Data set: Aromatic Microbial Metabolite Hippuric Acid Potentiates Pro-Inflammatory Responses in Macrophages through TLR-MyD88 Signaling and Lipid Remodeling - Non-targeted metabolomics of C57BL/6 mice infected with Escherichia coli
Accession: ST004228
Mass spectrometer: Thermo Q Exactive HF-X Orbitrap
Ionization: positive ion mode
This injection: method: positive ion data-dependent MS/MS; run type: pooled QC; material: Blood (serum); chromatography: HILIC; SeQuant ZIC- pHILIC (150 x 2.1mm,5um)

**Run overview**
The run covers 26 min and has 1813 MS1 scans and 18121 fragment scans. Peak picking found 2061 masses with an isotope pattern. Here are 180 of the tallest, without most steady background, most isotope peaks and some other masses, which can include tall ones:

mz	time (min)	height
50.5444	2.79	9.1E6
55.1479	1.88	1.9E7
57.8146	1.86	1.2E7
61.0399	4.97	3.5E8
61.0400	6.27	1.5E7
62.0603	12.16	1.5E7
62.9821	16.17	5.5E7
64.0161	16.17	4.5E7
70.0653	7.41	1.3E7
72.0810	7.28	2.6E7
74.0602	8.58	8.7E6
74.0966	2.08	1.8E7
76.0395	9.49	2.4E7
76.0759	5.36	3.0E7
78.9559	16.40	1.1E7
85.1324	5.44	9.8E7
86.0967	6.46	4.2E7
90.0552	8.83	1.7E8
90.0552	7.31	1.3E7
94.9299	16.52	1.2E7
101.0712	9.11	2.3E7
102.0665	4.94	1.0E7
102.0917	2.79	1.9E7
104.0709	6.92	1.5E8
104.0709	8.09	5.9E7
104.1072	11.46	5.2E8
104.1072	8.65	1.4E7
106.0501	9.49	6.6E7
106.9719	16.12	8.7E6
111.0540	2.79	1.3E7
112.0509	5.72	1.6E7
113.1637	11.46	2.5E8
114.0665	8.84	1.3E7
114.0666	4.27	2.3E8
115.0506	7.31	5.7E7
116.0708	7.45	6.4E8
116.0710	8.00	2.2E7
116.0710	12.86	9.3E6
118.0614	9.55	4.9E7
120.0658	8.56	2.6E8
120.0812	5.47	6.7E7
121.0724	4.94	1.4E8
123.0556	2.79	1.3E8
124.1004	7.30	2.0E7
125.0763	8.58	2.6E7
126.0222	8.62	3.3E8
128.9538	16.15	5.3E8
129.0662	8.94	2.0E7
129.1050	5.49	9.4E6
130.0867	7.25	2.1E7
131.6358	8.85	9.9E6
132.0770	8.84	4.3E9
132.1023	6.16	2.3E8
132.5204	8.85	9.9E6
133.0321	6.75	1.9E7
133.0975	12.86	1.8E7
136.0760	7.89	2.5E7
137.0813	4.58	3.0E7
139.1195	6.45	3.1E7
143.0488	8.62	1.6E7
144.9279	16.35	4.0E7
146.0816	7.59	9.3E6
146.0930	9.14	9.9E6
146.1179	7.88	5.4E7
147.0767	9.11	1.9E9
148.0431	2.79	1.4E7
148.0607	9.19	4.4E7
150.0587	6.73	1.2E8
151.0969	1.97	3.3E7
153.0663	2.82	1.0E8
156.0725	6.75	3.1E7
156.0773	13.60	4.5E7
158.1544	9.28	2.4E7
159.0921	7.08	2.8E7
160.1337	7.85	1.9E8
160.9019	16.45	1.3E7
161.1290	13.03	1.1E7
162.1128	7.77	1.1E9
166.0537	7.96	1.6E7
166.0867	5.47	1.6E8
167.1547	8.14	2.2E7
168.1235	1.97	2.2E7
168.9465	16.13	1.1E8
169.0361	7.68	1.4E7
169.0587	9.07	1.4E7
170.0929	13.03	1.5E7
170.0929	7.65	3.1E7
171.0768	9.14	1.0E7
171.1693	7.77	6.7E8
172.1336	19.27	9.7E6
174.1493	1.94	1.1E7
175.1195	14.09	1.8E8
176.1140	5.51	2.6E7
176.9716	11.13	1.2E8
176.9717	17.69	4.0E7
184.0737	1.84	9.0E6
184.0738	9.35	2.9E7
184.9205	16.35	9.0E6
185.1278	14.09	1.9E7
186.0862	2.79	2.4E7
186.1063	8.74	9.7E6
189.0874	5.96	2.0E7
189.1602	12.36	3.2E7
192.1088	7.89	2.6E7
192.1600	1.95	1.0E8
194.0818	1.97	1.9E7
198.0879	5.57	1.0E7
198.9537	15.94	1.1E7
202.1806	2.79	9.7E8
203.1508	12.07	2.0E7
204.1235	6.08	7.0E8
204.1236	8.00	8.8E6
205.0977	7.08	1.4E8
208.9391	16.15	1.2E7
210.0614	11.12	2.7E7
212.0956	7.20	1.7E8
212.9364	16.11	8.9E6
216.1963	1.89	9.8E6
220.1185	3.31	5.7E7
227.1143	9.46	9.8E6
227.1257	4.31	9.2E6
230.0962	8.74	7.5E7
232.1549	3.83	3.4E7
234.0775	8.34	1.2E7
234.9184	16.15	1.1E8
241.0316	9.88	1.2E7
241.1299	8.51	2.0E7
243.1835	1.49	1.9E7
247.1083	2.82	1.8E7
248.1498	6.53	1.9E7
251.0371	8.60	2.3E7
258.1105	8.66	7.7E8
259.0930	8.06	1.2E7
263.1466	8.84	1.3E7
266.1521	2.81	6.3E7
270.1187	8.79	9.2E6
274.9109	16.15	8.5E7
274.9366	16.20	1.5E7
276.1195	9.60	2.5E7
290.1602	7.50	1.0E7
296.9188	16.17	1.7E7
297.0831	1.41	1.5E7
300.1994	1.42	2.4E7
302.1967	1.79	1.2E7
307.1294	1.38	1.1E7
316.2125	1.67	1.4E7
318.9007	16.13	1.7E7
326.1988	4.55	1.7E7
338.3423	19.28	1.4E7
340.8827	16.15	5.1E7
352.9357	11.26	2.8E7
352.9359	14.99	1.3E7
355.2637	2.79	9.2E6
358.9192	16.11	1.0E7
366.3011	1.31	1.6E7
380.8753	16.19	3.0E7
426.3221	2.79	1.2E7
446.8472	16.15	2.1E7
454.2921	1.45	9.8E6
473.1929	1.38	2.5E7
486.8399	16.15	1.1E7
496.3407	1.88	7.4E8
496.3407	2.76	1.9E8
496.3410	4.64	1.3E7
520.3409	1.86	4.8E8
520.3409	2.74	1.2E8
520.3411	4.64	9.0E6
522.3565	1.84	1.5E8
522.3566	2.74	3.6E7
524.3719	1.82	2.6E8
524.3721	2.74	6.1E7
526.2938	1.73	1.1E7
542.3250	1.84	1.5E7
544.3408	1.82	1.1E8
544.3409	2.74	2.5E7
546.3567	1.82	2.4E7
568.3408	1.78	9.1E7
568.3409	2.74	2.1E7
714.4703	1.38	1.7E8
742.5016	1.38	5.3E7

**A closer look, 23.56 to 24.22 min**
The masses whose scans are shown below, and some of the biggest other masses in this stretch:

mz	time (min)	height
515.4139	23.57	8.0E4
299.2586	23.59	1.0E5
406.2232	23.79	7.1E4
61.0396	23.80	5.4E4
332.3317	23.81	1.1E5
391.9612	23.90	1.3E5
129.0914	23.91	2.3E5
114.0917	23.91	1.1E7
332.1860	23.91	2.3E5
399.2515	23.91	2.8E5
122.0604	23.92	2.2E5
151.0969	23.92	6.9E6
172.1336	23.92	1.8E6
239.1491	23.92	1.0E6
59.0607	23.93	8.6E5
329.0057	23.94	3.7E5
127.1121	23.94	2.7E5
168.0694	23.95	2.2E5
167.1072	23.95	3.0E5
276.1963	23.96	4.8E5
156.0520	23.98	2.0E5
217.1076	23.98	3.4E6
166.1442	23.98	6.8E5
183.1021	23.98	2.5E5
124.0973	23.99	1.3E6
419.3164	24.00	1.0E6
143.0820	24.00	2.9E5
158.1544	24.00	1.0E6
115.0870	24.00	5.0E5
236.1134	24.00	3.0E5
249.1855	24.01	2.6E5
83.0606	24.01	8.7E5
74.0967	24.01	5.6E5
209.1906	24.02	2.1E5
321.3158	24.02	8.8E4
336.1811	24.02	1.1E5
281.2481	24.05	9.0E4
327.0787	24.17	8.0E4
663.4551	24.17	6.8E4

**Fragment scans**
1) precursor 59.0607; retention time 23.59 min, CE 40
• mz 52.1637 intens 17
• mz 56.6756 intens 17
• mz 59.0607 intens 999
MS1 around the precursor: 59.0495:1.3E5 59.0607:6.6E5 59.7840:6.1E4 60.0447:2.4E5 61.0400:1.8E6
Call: Ion formula probably C2H7N2+. Possibly formed in the source.

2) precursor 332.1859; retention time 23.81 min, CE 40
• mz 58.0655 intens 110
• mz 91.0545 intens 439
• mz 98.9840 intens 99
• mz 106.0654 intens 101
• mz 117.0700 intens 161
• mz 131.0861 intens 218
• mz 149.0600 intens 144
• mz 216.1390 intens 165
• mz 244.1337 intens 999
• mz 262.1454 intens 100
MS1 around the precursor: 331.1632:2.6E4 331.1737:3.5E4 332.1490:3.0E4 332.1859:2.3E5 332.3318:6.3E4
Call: The ion is C19H26NO4+.
Peaks:
  m/z 58.0655 C3H8N+
  m/z 91.0545 C7H7+
  m/z 106.0654 C7H8N+
  m/z 117.0700 C9H9+
  m/z 131.0861 C10H11+
  m/z 149.0600 C9H9O2+
  m/z 216.1390 C14H18NO+
  m/z 244.1337 C15H18NO2+ loss of C4H8O2
  m/z 262.1454 C15H20NO3+ loss of C4H6O

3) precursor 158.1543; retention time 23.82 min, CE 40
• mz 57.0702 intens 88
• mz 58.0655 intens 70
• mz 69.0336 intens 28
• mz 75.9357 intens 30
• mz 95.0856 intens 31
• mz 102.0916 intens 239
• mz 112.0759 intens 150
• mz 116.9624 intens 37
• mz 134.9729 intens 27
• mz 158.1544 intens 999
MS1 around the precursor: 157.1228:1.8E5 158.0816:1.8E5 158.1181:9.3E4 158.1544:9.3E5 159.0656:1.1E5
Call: The ion is C9H20NO+.
Peaks:
  m/z 57.0702 C4H9+
  m/z 58.0655 C3H8N+
  m/z 69.0336 C4H5O+
  m/z 95.0856 C7H11+
  m/z 102.0916 C5H12NO+ loss of C4H8
  m/z 158.1544 precursor

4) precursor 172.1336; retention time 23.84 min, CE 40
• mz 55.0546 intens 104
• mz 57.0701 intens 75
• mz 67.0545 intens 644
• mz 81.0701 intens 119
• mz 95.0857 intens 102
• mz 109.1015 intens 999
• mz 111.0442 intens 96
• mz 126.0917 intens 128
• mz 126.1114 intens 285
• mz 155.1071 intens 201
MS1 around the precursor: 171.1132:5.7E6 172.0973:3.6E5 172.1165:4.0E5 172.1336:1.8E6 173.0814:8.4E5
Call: The ion is C9H18NO2+.
Peaks:
  m/z 55.0546 C4H7+
  m/z 57.0701 C4H9+
  m/z 67.0545 C5H7+
  m/z 81.0701 C6H9+ loss of C3H9NO2
  m/z 95.0857 C7H11+ loss of C2H7NO2
  m/z 109.1015 C8H13+ loss of CH5NO2
  m/z 155.1071 C9H15O2+ loss of NH3

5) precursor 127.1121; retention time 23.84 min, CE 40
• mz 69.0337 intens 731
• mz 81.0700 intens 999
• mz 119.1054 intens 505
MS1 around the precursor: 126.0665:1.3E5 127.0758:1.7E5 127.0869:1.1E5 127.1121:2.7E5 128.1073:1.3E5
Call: The ion is C8H15O+.
Peaks:
  m/z 69.0337 C4H5O+ loss of C4H10
  m/z 81.0700 C6H9+ loss of C2H6O
Possible structures for C8H14O [M+H]+ (probability):
  0.08 3-ethenylhex-5-en-2-ol, C=CCC(C=C)C(C)O
  0.03 1-ethoxy-2-methylidenecyclopentane, C=C1CCCC1OCC
  0.89 none of these

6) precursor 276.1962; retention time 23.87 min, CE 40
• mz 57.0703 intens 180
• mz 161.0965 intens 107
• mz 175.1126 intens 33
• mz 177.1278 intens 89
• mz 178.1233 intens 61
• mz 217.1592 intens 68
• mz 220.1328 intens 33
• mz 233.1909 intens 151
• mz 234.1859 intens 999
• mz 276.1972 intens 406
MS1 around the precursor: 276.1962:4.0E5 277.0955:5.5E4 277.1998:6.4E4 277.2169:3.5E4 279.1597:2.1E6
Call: The ion is C17H26NO2+.
Peaks:
  m/z 57.0703 C4H9+
  m/z 161.0965 C11H13O+
  m/z 177.1278 C12H17O+ loss of C5H9NO
  m/z 178.1233 C11H16NO+ loss of C6H10O
  m/z 217.1592 C15H21O+ loss of C2H5NO
  m/z 233.1909 C16H25O+ loss of HNCO
  m/z 234.1859 C15H24NO+ loss of C2H2O
  m/z 276.1972 precursor

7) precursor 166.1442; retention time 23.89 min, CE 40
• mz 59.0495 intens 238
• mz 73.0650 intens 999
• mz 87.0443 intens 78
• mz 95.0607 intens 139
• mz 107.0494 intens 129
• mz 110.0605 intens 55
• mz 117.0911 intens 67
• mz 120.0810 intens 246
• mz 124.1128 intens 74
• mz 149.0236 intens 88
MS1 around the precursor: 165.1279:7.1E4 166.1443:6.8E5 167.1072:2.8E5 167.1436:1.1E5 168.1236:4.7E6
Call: Ion C7H20NO3+, likely [M+NH4]+ of C7H16O3; structure open. Likely class: Organooxygen compounds.
Peaks:
  m/z 59.0495 C3H7O+
  m/z 73.0650 C4H9O+
  m/z 87.0443 C4H7O2+
  m/z 117.0911 C6H13O2+
Possible structures for C7H16O3 [M+NH4]+ (probability):
  0.13 1-(1-methoxypropan-2-yloxy)propan-2-ol, COCC(C)OCC(C)O
  0.04 1-(2-methoxypropoxy)propan-2-ol, COC(C)COCC(C)O
  0.04 2-(1-methoxypropan-2-yloxy)propan-1-ol, COCC(C)OC(C)CO
  0.03 1-ethoxy-2-(2-methoxyethoxy)ethane, CCOCCOCCOC
  0.76 none of these

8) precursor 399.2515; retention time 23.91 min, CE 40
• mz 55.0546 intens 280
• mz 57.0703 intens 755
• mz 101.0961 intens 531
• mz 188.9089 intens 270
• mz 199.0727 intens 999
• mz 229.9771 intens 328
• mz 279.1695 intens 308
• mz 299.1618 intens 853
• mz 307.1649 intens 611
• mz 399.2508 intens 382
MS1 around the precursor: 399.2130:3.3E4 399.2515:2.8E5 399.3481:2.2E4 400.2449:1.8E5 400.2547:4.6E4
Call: [M+H]+ of C18H39O7P; probably Tri(butoxyethyl)phosphate, CCCCOCCOP(=O)(OCCOCCCC)OCCOCCCC or a near isomer. Likely class: Organic phosphoric acids and derivatives.
Peaks:
  m/z 55.0546 C4H7+
  m/z 57.0703 C4H9+
  m/z 101.0961 C6H13O+
  m/z 199.0727 C6H16O5P+
  m/z 299.1618 C12H28O6P+
  m/z 399.2508 precursor
Possible structures for C18H39O7P [M+H]+ (probability):
  0.39 Tri(butoxyethyl)phosphate, CCCCOCCOP(=O)(OCCOCCCC)OCCOCCCC
  0.03 tris(pentan-3-yloxymethyl) phosphate, CCC(CC)OCOP(=O)(OCOC(CC)CC)OCOC(CC)CC
  0.58 none of these

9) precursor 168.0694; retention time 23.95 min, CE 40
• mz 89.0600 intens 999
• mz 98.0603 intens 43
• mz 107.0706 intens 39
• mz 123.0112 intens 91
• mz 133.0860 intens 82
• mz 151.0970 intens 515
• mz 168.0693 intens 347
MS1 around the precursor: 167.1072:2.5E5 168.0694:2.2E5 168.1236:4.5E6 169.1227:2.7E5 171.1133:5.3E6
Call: Small ions: 89.0600 C4H9O2+. The spectrum may be mixed.

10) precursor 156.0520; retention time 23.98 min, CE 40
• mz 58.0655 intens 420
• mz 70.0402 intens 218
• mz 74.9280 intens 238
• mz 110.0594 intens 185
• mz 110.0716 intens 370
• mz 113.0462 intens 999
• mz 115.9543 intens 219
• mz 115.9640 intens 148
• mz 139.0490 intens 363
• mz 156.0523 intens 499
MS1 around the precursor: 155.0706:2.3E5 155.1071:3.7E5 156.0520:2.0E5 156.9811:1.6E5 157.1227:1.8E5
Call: Ion formula probably C4H6N5O2+. This spectrum alone may not be enough to confirm it. The spectrum may be mixed.

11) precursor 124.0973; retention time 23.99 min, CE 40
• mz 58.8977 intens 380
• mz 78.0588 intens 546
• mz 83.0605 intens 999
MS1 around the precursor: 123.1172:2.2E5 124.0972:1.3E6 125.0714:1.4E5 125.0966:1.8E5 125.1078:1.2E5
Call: Ion formula probably C4H14NO3+. This ion alone may not settle the call.

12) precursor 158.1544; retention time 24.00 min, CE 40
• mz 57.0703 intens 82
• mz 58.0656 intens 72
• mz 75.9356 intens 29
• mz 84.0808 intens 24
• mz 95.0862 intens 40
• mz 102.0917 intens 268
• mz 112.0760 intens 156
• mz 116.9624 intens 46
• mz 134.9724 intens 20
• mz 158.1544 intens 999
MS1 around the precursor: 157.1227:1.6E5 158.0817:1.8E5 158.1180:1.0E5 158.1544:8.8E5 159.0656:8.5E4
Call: The ion is C9H20NO+.
Peaks:
  m/z 57.0703 C4H9+
  m/z 58.0656 C3H8N+
  m/z 84.0808 C5H10N+ loss of C4H10O
  m/z 95.0862 C7H11+
  m/z 102.0917 C5H12NO+ loss of C4H8
  m/z 158.1544 precursor

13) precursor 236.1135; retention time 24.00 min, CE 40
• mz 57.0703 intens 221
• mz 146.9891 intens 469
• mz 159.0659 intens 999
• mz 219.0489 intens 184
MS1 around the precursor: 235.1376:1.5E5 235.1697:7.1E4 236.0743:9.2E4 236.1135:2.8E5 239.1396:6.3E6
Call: Tentatively triacetin, CC(=O)OCC(COC(C)=O)OC(C)=O or a related isomer (C9H14O6, [M+NH4]+).
Peaks:
  m/z 57.0703 C4H9+
  m/z 159.0659 C7H11O4+ loss of C2H7NO2
Possible structures for C9H14O6 [M+NH4]+ (probability):
  0.41 triacetin, CC(=O)OCC(COC(C)=O)OC(C)=O
  0.59 none of these

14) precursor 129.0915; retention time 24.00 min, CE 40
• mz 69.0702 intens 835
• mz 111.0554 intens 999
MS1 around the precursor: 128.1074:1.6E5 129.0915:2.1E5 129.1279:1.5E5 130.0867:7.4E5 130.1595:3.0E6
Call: The ion is C7H13O2+. The spectrum may be mixed.

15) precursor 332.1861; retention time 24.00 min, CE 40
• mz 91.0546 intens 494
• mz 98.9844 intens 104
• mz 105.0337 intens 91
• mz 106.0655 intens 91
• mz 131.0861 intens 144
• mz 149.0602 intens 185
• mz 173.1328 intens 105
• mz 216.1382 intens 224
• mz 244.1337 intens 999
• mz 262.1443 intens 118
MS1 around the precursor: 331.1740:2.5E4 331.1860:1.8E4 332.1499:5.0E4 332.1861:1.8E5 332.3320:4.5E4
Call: The ion is C19H26NO4+.
Peaks:
  m/z 91.0546 C7H7+
  m/z 105.0337 C7H5O+
  m/z 106.0655 C7H8N+
  m/z 131.0861 C10H11+
  m/z 149.0602 C9H9O2+
  m/z 173.1328 C13H17+
  m/z 216.1382 C14H18NO+
  m/z 244.1337 C15H18NO2+ loss of C4H8O2
  m/z 262.1443 C15H20NO3+ loss of C4H6O

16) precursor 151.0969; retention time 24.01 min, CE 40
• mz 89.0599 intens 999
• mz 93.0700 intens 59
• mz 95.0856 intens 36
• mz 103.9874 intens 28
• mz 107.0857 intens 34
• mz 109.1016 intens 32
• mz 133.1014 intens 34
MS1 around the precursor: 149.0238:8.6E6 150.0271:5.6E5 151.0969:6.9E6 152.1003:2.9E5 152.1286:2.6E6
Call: Tentatively Triethylene glycol, OCCOCCOCCO or a related isomer (C6H14O4, [M+H]+). Likely class: Organooxygen compounds.
Peaks:
  m/z 89.0599 C4H9O2+ loss of C2H6O2
Possible structures for C6H14O4 [M+H]+ (probability):
  0.45 Triethylene glycol, OCCOCCOCCO
  0.55 none of these

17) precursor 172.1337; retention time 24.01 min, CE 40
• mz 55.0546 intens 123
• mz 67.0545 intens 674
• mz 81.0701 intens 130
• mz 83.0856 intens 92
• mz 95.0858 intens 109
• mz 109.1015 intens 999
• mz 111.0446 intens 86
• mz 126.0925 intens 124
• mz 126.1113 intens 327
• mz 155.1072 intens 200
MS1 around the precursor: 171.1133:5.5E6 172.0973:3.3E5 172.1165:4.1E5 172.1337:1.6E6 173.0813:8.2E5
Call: The ion is C9H18NO2+.
Peaks:
  m/z 55.0546 C4H7+
  m/z 67.0545 C5H7+
  m/z 81.0701 C6H9+ loss of C3H9NO2
  m/z 83.0856 C6H11+ loss of C3H7NO2
  m/z 95.0858 C7H11+ loss of C2H7NO2
  m/z 109.1015 C8H13+ loss of CH5NO2
  m/z 155.1072 C9H15O2+ loss of NH3

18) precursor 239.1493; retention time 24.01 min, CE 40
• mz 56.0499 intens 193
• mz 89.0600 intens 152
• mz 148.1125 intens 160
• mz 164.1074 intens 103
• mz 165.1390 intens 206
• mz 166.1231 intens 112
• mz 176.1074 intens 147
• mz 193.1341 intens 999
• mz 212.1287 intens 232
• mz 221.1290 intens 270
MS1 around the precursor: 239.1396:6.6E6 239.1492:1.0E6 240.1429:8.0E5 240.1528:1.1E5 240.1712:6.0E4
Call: Small ions: 166.1231 C10H16NO+, 165.1390 C10H17N2+, 164.1074 C10H14NO+, 89.0600 C4H9O2+, 56.0499 C3H6N+. The spectrum may be mixed.

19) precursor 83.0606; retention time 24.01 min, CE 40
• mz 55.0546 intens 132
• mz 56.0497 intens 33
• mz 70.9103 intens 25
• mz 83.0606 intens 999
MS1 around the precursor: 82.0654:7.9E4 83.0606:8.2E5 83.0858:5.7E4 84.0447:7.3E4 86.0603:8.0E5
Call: Ion C4H7N2+, likely [M+H]+ of C4H6N2; structure open.

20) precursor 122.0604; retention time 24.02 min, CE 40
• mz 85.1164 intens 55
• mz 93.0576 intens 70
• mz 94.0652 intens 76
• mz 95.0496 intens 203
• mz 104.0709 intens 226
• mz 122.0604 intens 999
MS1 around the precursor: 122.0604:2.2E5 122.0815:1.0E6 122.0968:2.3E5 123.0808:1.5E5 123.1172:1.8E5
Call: Ion C7H8NO+, likely [M+H]+ of C7H7NO; structure open. The spectrum may be mixed.
Peaks:
  m/z 93.0576 C6H7N+•
  m/z 94.0652 C6H8N+ loss of CO
  m/z 95.0496 C6H7O+ loss of HCN
  m/z 122.0604 precursor
Possible structures for C7H7NO [M+H]+ (probability):
  0.48 Formanilide, O=CNc1ccccc1
  0.23 4-Aminobenzaldehyde, Nc1ccc(C=O)cc1
  0.11 4H-azepine-5-carbaldehyde, O=CC1=CC=NC=CC1
  0.18 none of these

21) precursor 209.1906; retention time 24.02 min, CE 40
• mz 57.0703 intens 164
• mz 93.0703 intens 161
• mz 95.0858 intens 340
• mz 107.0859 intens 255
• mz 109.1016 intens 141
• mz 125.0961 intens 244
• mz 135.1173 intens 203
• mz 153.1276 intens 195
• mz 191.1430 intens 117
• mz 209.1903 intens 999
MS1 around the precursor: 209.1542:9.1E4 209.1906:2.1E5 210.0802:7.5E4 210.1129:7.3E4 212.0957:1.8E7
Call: The ion is C14H25O+.
Peaks:
  m/z 57.0703 C4H9+
  m/z 93.0703 C7H9+
  m/z 95.0858 C7H11+
  m/z 107.0859 C8H11+
  m/z 109.1016 C8H13+
  m/z 125.0961 C8H13O+ loss of C6H12
  m/z 135.1173 C10H15+ loss of C4H10O
  m/z 153.1276 C10H17O+ loss of C4H8
  m/z 209.1903 precursor

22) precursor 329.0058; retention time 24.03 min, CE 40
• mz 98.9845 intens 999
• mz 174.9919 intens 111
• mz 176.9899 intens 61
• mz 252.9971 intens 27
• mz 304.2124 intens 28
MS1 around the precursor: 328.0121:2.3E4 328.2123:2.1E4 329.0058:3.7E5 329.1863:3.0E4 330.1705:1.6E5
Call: The ion is C9H19Cl3O4P+. What was isolated is the M+2 isotope of that ion.

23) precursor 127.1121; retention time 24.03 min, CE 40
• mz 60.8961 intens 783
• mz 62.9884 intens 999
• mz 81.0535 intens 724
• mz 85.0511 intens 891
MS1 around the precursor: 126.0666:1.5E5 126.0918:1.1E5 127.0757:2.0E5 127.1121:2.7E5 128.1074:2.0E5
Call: The ion is C8H15O+. The spectrum may be mixed.

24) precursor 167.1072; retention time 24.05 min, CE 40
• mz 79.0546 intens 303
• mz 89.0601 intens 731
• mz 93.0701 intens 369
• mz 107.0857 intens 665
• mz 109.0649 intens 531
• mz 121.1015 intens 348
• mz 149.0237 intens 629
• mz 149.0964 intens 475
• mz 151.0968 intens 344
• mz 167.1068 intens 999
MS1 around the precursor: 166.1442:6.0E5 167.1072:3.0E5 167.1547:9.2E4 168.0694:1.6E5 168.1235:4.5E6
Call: Ion C10H15O2+, likely [M+H]+ of C10H14O2; structure open.
Peaks:
  m/z 79.0546 C6H7+ loss of C4H8O2
  m/z 93.0701 C7H9+ loss of C3H6O2
  m/z 107.0857 C8H11+ loss of C2H4O2
  m/z 109.0649 C7H9O+ loss of C3H6O
  m/z 121.1015 C9H13+ loss of CH2O2
  m/z 149.0964 C10H13O+ loss of H2O
  m/z 167.1068 precursor

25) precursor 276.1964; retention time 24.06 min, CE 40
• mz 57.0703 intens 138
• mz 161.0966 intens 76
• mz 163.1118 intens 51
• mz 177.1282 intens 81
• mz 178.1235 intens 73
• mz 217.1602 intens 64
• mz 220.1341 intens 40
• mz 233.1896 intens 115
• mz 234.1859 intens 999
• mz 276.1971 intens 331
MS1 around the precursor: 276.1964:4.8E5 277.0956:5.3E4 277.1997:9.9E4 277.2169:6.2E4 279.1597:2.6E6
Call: The ion is C17H26NO2+.
Peaks:
  m/z 57.0703 C4H9+
  m/z 161.0966 C11H13O+
  m/z 163.1118 C11H15O+
  m/z 177.1282 C12H17O+ loss of C5H9NO
  m/z 178.1235 C11H16NO+ loss of C6H10O
  m/z 217.1602 C15H21O+ loss of C2H5NO
  m/z 234.1859 C15H24NO+ loss of C2H2O
  m/z 276.1971 precursor
Possible structures for C17H25NO2 [M+H]+ (probability):
  0.10 CC(C)(C)c1cc(C2CC(=O)N2)cc(C(C)(C)C)c1O (in silico)
  0.03 3-(3,5-ditert-butyl-2-hydroxyphenyl)prop-2-enamide, CC(C)(C)c1cc(C=CC(N)=O)c(O)c(C(C)(C)C)c1
  0.87 none of these

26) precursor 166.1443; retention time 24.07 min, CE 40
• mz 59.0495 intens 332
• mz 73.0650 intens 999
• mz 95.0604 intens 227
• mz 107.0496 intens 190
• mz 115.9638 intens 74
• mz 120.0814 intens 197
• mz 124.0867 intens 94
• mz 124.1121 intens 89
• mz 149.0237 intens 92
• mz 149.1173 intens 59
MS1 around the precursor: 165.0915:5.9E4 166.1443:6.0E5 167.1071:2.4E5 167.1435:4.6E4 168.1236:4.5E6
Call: Ion C7H20NO3+, likely [M+NH4]+ of C7H16O3; structure open. Likely class: Organooxygen compounds.
Peaks:
  m/z 59.0495 C3H7O+
  m/z 73.0650 C4H9O+
  m/z 149.1173 C7H17O3+ loss of NH3
Possible structures for C7H16O3 [M+NH4]+ (probability):
  0.14 1-(1-methoxypropan-2-yloxy)propan-2-ol, COCC(C)OCC(C)O
  0.04 1-(2-methoxypropoxy)propan-2-ol, COC(C)COCC(C)O
  0.04 2-(1-methoxypropan-2-yloxy)propan-1-ol, COCC(C)OC(C)CO
  0.03 1-ethoxy-2-(2-methoxyethoxy)ethane, CCOCCOCCOC
  0.75 none of these

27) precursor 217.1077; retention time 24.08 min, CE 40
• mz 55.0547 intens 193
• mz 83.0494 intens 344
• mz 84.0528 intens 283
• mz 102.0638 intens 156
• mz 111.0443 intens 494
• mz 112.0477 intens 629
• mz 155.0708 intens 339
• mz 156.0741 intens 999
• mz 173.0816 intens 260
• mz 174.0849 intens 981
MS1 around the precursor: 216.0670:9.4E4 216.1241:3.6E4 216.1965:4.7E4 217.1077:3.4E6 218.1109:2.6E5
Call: Ion formula probably C10H17O5+. This ion alone may not settle the call. Some main peaks are unassigned, so the spectrum may be mixed.

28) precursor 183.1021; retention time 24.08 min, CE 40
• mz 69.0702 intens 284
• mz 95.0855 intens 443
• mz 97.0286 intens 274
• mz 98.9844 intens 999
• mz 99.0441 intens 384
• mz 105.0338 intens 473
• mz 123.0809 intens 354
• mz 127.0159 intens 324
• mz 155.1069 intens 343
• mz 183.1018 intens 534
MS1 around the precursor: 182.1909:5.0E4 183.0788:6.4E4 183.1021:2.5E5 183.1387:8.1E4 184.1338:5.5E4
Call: The ion is C10H15O3+.
Peaks:
  m/z 69.0702 C5H9+
  m/z 95.0855 C7H11+ loss of C3H4O3
  m/z 97.0286 C5H5O2+ loss of C5H10O
  m/z 99.0441 C5H7O2+ loss of C5H8O
  m/z 105.0338 C7H5O+
  m/z 123.0809 C8H11O+ loss of C2H4O2
  m/z 155.1069 C9H15O2+ loss of CO
  m/z 183.1018 precursor

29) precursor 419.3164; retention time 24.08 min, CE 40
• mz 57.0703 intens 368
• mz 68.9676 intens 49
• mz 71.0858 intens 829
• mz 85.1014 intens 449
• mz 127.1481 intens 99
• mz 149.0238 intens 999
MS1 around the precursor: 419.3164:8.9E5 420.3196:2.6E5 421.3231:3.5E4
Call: The ion is C26H43O4+. Likely class: Benzene and substituted derivatives.
Peaks:
  m/z 57.0703 C4H9+
  m/z 71.0858 C5H11+
  m/z 85.1014 C6H13+
  m/z 127.1481 C9H19+
  m/z 149.0238 C8H5O3+

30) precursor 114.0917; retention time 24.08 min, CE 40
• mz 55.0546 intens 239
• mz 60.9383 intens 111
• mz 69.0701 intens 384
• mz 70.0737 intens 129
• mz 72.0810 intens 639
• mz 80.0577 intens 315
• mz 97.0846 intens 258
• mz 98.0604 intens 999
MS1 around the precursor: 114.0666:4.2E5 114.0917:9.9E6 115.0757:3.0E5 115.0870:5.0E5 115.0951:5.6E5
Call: Ion C6H12NO+, likely [M+H]+ of C6H11NO; structure open.
Peaks:
  m/z 55.0546 C4H7+ loss of C2H5NO
  m/z 69.0701 C5H9+ loss of CH3NO
  m/z 72.0810 C4H10N+ loss of C2H2O
  m/z 98.0604 C5H8NO+ loss of CH4
Possible structures (probability):
  0.29 Caprolactam, OC1=NCCCCC1 as [M+H]+
  0.07 beta-Homovaline, CC(C)C(N)CC(=O)O as [M+H-H2O]+
  0.64 none of these

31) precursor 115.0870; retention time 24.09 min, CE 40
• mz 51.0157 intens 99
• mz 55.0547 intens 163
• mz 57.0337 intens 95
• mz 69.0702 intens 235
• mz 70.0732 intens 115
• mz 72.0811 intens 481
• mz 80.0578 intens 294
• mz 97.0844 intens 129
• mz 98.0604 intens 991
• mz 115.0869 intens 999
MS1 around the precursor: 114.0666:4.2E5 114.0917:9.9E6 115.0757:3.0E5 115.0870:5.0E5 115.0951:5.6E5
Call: Precursor loses NH3 to 98.0604, HNCO to 72.0811. Ranked ion formulas (unconfirmed): C5H11N2O+, score 0.90. Top candidate: [M+H]+ of C5H10N2O. Assuming C5H11N2O+: fragment formulas: 98.0604 C5H8NO+, 72.0811 C4H10N+, 57.0337 C3H5O+, 55.0547 C4H7+. The spectrum may be mixed.

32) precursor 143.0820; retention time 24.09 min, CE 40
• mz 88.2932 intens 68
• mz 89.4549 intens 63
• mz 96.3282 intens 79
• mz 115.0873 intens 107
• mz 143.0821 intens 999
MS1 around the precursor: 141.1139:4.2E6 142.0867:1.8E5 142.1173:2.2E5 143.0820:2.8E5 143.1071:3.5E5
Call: The ion is C6H11N2O2+. A better scan would help confirm this. The spectrum may be mixed.

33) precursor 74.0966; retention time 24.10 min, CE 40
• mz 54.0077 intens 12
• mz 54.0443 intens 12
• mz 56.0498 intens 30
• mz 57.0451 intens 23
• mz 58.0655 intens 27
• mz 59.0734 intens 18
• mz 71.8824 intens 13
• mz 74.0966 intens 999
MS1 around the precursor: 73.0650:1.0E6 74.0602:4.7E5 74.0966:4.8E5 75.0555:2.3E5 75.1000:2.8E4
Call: Ion formula probably C4H12N+. A better scan would help confirm this. The spectrum may be mixed.

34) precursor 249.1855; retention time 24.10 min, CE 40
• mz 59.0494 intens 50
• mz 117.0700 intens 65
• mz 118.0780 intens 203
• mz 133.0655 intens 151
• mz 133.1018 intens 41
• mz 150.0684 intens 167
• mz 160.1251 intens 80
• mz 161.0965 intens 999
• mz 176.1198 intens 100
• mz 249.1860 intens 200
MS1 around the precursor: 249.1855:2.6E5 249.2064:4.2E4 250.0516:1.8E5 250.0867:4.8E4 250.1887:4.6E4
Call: The ion is C16H25O2+.
Peaks:
  m/z 59.0494 C3H7O+
  m/z 117.0700 C9H9+
  m/z 118.0780 C9H10+•
  m/z 133.0655 C9H9O+
  m/z 133.1018 C10H13+
  m/z 150.0684 C9H10O2+•
  m/z 161.0965 C11H13O+ loss of C5H12O
  m/z 249.1860 precursor

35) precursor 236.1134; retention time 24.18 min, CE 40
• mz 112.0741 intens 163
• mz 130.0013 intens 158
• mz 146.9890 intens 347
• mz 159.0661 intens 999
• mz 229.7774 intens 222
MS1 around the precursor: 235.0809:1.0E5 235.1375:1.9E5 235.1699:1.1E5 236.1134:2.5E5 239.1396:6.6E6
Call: Tentatively triacetin, CC(=O)OCC(COC(C)=O)OC(C)=O or a related isomer (C9H14O6, [M+NH4]+).
Peaks:
  m/z 159.0661 C7H11O4+ loss of C2H7NO2
Possible structures for C9H14O6 [M+NH4]+ (probability):
  0.41 triacetin, CC(=O)OCC(COC(C)=O)OC(C)=O
  0.59 none of these

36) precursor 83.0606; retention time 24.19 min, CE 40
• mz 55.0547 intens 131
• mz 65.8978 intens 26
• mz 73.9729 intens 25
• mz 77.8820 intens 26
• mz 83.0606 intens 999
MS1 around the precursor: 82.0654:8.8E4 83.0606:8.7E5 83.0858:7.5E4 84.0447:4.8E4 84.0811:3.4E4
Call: The ion is C4H7N2+.

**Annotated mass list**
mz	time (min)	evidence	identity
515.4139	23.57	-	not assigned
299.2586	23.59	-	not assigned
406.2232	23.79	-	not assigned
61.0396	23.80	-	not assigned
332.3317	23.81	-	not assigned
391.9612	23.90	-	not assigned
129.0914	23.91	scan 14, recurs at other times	probably C7H13O2+ (the spectrum may be mixed) (perhaps background, or a peak's tail)
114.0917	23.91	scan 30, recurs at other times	probably C6H11NO [M+H]+ (perhaps background, or a peak's tail)
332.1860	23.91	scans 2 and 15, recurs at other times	C19H26NO4+ (perhaps background, or a peak's tail)
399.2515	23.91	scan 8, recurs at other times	likely Tri(butoxyethyl)phosphate or an isomer, C18H39O7P [M+H]+, usually a lab contaminant (perhaps background, or a peak's tail)
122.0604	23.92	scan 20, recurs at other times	probably C7H7NO [M+H]+ (the spectrum may be mixed) (perhaps background, or a peak's tail)
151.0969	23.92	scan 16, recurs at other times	tentatively Triethylene glycol or an isomer, C6H14O4 [M+H]+, usually a lab contaminant (perhaps background, or a peak's tail)
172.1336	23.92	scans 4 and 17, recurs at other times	C9H18NO2+ (perhaps background, or a peak's tail)
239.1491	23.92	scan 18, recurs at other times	not assigned (perhaps background, or a peak's tail)
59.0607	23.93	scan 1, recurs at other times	tentatively C2H7N2+ (perhaps background, or a peak's tail)
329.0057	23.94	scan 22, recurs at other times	perhaps an isotope peak of C9H19Cl3O4P+ (perhaps background, or a peak's tail)
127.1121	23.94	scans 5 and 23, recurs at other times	C8H15O+ (perhaps background, or a peak's tail)
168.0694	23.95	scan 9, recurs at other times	not assigned (perhaps background, or a peak's tail)
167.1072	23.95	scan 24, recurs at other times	probably C10H14O2 [M+H]+ (perhaps background, or a peak's tail)
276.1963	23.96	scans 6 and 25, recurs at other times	C17H26NO2+ (perhaps background, or a peak's tail)
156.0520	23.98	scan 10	tentatively C4H6N5O2+ (the spectrum may be mixed)
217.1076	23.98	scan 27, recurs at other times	tentatively C10H17O5+ (the spectrum may be mixed) (perhaps background, or a peak's tail)
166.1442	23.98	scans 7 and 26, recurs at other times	probably C7H16O3 [M+NH4]+ (perhaps background, or a peak's tail)
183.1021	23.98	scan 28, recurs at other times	C10H15O3+ (perhaps background, or a peak's tail)
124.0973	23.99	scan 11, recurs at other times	tentatively C4H14NO3+ (perhaps background, or a peak's tail)
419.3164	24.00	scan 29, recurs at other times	C26H43O4+ (perhaps background, or a peak's tail)
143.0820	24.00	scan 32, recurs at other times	probably C6H11N2O2+ (the spectrum may be mixed) (perhaps background, or a peak's tail)
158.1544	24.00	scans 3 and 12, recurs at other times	C9H20NO+ (perhaps background, or a peak's tail)
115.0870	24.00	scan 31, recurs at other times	not assigned (perhaps background, or a peak's tail)
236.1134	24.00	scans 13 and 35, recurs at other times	tentatively triacetin or an isomer, C9H14O6 [M+NH4]+ (perhaps background, or a peak's tail)
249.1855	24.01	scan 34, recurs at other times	C16H25O2+ (perhaps background, or a peak's tail)
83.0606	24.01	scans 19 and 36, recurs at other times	probably C4H6N2 [M+H]+ (perhaps background, or a peak's tail)
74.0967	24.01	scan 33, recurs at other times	tentatively C4H12N+ (the spectrum may be mixed) (perhaps background, or a peak's tail)
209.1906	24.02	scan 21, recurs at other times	C14H25O+ (perhaps background, or a peak's tail)
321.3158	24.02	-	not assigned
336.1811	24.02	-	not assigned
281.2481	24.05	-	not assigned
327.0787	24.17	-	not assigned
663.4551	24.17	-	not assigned